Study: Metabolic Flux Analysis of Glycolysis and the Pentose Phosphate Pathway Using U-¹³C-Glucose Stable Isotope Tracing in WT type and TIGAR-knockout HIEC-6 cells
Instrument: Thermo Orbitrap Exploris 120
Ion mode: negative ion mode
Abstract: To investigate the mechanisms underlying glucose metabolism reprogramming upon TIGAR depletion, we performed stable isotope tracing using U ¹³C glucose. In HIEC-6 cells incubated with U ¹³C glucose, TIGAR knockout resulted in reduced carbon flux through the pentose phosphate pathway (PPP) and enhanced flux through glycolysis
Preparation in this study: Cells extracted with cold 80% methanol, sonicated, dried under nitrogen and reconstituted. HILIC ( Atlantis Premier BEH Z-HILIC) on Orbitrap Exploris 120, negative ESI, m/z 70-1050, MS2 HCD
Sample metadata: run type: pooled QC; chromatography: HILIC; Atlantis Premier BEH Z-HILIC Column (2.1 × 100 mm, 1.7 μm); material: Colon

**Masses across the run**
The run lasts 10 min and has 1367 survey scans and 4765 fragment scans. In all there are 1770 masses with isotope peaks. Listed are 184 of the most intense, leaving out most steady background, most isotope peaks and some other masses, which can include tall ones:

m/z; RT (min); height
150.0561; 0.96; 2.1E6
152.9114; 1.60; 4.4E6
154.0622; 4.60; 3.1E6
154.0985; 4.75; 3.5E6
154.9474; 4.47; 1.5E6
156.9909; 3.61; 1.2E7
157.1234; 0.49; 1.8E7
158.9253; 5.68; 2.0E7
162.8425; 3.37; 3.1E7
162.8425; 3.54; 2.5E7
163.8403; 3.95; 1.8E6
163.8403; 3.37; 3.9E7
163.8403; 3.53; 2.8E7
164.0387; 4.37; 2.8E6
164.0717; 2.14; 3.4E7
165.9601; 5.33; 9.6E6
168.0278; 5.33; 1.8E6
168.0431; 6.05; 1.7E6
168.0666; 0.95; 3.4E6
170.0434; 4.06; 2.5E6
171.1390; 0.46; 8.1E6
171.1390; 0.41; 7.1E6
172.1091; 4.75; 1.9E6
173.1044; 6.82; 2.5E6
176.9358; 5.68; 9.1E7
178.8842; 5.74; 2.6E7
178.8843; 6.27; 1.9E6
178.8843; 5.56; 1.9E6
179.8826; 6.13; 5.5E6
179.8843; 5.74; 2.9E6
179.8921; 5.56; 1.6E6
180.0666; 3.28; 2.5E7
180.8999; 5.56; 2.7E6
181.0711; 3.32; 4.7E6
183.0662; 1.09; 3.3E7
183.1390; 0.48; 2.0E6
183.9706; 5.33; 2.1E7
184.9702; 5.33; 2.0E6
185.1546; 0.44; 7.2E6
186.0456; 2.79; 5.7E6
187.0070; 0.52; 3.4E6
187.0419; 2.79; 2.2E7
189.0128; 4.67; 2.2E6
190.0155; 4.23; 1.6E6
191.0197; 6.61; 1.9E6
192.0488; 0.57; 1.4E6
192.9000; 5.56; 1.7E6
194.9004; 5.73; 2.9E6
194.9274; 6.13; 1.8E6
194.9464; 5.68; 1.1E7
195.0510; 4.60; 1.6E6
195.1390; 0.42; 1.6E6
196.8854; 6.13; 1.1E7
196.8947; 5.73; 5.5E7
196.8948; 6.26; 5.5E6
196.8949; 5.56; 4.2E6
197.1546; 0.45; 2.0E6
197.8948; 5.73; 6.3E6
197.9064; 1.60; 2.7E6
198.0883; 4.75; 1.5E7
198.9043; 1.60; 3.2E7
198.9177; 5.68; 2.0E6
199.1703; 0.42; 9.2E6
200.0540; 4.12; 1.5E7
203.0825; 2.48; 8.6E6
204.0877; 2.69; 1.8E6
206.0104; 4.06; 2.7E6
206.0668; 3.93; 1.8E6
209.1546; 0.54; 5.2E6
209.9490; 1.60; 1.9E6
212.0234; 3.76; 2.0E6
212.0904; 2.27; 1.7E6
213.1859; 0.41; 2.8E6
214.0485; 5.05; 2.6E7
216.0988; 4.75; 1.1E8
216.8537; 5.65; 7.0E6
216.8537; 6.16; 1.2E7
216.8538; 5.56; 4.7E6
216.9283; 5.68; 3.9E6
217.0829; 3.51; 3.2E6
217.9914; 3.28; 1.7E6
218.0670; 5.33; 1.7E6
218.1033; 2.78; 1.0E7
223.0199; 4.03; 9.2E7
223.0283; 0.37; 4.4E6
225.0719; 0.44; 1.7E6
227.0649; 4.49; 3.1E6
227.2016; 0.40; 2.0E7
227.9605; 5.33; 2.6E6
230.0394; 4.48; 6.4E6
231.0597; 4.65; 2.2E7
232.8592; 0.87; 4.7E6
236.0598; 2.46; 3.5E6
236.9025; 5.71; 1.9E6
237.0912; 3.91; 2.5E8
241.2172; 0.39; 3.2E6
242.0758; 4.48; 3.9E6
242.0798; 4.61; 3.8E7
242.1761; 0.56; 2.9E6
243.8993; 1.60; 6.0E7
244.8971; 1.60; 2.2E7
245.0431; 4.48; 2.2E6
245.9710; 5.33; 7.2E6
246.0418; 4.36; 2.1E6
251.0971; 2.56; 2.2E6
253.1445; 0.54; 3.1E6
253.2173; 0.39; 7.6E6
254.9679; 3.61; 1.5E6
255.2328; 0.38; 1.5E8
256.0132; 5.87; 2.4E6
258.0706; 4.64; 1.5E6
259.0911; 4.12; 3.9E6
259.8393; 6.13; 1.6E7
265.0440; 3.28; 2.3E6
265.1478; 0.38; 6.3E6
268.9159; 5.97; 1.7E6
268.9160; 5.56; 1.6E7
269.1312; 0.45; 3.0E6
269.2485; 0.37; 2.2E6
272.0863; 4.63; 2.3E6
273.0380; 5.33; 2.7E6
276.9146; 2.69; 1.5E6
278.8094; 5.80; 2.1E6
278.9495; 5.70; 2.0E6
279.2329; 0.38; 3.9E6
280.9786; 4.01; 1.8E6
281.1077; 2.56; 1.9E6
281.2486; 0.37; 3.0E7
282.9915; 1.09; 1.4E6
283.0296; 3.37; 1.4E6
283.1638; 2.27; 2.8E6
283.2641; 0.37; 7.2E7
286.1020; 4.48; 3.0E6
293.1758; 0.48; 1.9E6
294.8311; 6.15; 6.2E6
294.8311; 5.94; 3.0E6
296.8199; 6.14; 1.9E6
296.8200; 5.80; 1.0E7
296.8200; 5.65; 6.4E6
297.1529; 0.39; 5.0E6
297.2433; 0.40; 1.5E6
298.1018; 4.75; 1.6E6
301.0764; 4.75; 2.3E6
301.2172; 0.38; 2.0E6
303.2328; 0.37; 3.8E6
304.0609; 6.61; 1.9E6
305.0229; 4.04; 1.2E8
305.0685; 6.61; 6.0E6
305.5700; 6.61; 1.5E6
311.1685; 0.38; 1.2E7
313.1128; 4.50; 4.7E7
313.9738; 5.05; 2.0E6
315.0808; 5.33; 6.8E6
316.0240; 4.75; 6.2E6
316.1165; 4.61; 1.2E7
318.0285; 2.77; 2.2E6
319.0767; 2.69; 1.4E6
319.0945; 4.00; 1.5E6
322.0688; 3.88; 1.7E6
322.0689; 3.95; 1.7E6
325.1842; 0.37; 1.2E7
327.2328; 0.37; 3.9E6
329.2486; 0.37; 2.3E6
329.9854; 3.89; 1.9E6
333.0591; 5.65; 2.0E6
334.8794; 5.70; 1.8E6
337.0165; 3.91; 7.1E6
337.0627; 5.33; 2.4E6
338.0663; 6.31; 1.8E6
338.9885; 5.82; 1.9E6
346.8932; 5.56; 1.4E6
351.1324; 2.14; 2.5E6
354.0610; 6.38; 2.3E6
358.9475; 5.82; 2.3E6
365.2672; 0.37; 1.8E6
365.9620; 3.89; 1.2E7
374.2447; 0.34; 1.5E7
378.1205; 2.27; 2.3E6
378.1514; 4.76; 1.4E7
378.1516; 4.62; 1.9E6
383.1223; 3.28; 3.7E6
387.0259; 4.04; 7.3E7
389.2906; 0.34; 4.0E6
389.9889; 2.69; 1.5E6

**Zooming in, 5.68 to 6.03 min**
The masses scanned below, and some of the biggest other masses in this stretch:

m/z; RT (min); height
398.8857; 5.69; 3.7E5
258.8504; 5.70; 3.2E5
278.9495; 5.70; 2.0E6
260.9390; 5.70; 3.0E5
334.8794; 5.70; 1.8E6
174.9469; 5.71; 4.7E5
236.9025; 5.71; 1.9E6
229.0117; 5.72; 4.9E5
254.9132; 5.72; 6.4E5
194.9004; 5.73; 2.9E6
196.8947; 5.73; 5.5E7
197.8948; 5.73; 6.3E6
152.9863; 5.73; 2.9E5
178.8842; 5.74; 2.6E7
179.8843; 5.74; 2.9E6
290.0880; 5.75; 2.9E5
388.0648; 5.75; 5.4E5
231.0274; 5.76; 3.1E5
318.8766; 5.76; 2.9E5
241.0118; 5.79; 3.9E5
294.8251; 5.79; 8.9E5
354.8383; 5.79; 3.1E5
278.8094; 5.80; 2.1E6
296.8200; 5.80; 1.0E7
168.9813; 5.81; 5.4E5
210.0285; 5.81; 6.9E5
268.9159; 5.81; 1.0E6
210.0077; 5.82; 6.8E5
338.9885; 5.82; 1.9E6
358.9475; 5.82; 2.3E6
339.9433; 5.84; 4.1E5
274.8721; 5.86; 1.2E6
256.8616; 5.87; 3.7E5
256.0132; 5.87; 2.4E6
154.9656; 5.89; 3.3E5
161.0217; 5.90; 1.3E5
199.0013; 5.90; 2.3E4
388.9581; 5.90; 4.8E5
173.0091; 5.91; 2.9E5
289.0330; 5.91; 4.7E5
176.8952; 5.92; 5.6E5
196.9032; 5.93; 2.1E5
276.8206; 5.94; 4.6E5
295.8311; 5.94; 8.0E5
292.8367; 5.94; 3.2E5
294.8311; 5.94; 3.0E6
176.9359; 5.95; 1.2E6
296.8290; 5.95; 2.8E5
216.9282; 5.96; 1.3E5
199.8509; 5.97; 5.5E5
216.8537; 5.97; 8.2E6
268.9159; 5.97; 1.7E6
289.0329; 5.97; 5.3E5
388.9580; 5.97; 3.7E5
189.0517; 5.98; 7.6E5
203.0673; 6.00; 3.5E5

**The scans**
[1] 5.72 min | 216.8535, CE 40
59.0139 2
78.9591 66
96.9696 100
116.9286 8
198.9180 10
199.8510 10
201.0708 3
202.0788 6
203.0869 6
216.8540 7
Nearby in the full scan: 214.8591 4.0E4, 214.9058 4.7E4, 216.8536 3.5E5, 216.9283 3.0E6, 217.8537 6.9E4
Reads as inorganic or metal-containing ion. The spectrum may be mixed.

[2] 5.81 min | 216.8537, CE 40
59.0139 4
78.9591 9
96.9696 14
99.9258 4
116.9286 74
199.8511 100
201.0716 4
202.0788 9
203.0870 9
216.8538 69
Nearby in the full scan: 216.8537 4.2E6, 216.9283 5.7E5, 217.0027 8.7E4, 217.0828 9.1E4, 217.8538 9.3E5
Reads as inorganic or metal-containing ion. This scan alone may not settle the call.

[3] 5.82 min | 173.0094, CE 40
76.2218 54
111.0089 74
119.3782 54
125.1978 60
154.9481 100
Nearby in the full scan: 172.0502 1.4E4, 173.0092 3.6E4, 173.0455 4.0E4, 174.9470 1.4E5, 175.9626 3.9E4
Likely formula C6H6O6 ([M-H]-, ion C6H5O6-). Some main peaks are unassigned, so the spectrum may be mixed. The spectrum may be mixed.

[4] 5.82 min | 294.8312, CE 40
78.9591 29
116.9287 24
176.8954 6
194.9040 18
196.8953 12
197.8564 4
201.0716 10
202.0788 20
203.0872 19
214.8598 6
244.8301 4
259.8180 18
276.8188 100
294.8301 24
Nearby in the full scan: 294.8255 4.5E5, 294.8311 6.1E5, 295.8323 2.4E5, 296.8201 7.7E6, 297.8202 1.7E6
Reads as inorganic or metal-containing ion. This scan alone may not settle the call.

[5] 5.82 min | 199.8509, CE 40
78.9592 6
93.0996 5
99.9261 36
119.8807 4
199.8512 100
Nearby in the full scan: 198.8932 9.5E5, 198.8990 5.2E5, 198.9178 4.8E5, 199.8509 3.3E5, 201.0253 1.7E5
Reads as inorganic or metal-containing ion.

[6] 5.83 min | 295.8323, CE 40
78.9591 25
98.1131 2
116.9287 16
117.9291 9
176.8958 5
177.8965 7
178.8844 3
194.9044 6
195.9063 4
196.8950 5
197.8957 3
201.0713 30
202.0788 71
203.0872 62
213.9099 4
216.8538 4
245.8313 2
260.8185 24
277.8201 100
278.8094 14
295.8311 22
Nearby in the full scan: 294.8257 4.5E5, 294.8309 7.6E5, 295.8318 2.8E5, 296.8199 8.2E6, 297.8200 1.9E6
Reads as inorganic or metal-containing ion.

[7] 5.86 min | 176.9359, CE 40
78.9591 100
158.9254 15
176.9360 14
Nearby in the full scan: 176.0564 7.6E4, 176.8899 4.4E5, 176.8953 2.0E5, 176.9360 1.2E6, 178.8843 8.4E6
Reads as inorganic or metal-containing ion. This scan alone may not settle the call.

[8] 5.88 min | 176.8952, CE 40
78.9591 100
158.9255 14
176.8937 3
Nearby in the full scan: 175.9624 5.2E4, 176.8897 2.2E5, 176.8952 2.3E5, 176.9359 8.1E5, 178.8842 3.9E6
Reads as inorganic or metal-containing ion. This scan alone may not settle the call. The spectrum may be mixed.

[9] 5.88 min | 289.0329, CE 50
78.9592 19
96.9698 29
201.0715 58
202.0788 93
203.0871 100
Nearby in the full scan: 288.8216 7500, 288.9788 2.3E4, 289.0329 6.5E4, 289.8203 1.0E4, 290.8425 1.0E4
Ion formula probably C7H14O10P-. This ion alone may not settle the call. Some main peaks are unassigned, so the spectrum may be mixed.

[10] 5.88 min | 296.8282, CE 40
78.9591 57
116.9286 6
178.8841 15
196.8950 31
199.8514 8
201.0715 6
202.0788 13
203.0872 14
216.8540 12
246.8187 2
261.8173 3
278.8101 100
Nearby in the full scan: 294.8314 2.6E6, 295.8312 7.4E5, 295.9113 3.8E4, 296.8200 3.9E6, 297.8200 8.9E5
Reads as inorganic or metal-containing ion. The spectrum may be mixed.

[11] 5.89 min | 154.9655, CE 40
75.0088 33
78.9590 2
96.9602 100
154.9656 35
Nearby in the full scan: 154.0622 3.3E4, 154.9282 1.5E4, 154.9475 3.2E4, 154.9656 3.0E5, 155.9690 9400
[M-H]- of C2H4O6S, probably 2-(sulfooxy)acetic acid, O=C(O)COS(=O)(=O)O. Likely class: Organic sulfuric acids and derivatives.
Candidates for C2H4O6S [M-H]-, with the chance of each: 2-(sulfooxy)acetic acid, O=C(O)COS(=O)(=O)O, p=0.79; other, p=0.21
Peaks: m/z 154.9656 precursor; m/z 96.9602 HO4S- hydrogen sulfate; m/z 75.0088 C2H3O3- (loss of SO3)

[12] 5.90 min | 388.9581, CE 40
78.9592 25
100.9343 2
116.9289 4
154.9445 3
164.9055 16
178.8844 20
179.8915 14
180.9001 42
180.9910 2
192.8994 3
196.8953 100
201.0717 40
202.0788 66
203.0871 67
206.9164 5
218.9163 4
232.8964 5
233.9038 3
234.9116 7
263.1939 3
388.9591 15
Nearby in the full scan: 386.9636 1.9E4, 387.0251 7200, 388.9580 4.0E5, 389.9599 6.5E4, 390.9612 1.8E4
Reads as inorganic or metal-containing ion.

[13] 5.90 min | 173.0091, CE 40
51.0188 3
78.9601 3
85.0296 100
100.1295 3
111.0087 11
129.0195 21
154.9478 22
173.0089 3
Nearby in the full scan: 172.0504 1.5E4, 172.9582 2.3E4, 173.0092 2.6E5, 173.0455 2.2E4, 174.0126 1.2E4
[M-H]- of C6H6O6, probably Aconitic acid, O=C(O)C=C(CC(=O)O)C(=O)O. Likely class: Carboxylic acids and derivatives.
Candidates for C6H6O6 [M-H]-, with the chance of each: Aconitic acid, O=C(O)C=C(CC(=O)O)C(=O)O, p=0.86; other, p=0.14
Peaks: m/z 173.0089 precursor; m/z 129.0195 C5H5O4- (loss of CO2); m/z 111.0087 C5H3O3- (loss of CH2O3); m/z 85.0296 C4H5O2- (loss of C2O4)

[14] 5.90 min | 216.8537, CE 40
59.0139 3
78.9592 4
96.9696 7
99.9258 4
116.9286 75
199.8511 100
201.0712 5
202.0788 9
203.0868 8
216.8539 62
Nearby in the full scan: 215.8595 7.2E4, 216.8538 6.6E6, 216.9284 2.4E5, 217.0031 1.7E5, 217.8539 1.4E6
Reads as inorganic or metal-containing ion. This scan alone may not settle the call.

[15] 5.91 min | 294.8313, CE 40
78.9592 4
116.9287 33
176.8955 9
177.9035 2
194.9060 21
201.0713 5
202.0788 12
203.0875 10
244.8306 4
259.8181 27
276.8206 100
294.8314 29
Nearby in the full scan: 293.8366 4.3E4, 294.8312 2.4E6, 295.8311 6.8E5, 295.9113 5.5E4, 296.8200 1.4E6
Reads as inorganic or metal-containing ion.

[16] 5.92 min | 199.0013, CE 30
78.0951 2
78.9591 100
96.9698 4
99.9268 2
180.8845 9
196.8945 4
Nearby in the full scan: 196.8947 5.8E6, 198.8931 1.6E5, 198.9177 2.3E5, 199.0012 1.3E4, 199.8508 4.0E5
Likely formula C4H9O7P ([M-H]-, ion C4H8O7P-). The spectrum may be mixed.
Candidates for C4H9O7P [M-H]-, with the chance of each: Erythrose 4-phosphate, O=CC(O)C(O)COP(=O)(O)O, p=0.17; 3-hydroxy-2-phosphonooxybutanoic acid, CC(O)C(OP(=O)(O)O)C(=O)O, p=0.06; [(3R,4S)-3,4-dihydroxyoxolan-2-yl] dihydrogen phosphate, O=P(O)(O)OC1OCC(O)C1O, p=0.06; other, p=0.71
Peaks: m/z 96.9698 H2O4P-; m/z 78.9591 O3P-

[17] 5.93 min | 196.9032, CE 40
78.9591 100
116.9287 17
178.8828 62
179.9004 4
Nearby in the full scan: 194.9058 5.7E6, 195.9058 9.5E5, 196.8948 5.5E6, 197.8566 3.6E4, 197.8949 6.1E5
Reads as inorganic or metal-containing ion. The spectrum may be mixed.

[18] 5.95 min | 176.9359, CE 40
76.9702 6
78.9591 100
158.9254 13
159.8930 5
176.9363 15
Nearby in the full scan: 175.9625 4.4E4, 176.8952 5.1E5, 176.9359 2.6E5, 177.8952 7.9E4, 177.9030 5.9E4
Reads as inorganic or metal-containing ion. The spectrum may be mixed.

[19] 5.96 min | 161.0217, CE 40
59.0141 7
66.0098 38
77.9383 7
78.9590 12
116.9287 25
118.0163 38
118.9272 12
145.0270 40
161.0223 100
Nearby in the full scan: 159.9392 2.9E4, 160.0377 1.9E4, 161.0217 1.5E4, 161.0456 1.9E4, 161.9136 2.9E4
Ion formula probably C5HN6O-. The spectrum may be mixed.

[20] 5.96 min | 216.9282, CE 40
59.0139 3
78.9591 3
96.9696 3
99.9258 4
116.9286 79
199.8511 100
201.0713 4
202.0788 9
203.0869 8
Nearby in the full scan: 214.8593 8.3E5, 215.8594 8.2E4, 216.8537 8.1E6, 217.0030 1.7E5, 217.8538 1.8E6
Reads as inorganic or metal-containing ion. The spectrum may be mixed.

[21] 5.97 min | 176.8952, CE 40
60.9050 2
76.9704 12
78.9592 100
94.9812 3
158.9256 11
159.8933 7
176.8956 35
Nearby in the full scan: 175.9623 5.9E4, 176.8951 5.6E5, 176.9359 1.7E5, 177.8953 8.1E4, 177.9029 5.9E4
Reads as inorganic or metal-containing ion.

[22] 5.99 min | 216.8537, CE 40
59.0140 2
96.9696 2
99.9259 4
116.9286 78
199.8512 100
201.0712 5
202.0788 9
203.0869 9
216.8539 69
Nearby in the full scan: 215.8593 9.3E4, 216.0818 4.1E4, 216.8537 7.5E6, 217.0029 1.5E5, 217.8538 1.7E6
Reads as inorganic or metal-containing ion.

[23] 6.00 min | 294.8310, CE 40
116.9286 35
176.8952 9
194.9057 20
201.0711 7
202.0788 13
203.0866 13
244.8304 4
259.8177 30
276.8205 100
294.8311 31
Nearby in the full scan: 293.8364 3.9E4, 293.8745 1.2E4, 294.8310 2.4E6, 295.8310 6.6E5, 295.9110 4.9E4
Reads as inorganic or metal-containing ion.

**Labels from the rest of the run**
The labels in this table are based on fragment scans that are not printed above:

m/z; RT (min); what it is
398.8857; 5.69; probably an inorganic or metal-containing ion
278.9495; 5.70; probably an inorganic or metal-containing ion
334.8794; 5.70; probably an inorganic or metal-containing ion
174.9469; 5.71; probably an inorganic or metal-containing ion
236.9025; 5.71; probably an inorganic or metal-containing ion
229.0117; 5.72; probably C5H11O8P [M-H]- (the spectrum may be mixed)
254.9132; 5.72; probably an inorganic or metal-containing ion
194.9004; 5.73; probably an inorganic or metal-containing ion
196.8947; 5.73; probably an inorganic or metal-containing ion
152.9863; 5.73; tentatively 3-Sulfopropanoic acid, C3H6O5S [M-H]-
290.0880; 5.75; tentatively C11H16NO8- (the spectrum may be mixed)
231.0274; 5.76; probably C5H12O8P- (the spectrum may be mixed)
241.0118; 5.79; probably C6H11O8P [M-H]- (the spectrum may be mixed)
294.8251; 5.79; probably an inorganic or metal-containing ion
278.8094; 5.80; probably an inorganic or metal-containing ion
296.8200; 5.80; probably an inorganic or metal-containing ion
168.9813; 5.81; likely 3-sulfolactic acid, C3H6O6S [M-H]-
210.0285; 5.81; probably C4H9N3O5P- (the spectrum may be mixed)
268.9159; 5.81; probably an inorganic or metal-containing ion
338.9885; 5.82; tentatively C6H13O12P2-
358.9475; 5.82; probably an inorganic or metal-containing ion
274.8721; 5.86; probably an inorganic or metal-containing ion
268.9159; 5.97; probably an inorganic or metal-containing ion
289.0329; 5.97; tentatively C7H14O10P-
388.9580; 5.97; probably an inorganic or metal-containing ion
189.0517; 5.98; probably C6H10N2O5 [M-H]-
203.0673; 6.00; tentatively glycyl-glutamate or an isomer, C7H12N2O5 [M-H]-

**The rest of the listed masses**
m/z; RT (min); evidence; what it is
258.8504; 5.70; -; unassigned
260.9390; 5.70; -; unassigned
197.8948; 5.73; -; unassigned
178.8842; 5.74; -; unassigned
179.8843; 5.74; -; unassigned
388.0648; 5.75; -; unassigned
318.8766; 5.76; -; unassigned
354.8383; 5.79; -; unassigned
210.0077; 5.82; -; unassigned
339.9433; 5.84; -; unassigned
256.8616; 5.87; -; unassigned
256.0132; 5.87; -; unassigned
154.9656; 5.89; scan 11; likely 2-(sulfooxy)acetic acid, C2H4O6S [M-H]-
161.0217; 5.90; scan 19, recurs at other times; tentatively C5HN6O- (the spectrum may be mixed) (perhaps background, or a peak's tail)
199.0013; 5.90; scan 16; probably C4H9O7P [M-H]- (the spectrum may be mixed)
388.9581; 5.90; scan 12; probably an inorganic or metal-containing ion
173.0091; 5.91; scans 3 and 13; likely Aconitic acid, C6H6O6 [M-H]-
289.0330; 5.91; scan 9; tentatively C7H14O10P- (the spectrum may be mixed)
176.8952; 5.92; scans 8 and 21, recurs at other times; probably an inorganic or metal-containing ion (perhaps background, or a peak's tail)
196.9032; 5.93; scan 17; probably an inorganic or metal-containing ion
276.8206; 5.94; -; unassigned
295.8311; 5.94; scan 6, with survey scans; probably an isotope peak of 294.8311
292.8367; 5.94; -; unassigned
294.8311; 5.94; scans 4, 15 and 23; probably an inorganic or metal-containing ion
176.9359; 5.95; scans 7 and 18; probably an inorganic or metal-containing ion
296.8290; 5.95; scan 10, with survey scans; probably an isotope peak of 294.8311
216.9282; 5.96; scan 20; probably an inorganic or metal-containing ion
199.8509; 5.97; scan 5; probably an inorganic or metal-containing ion
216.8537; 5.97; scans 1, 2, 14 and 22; probably an inorganic or metal-containing ion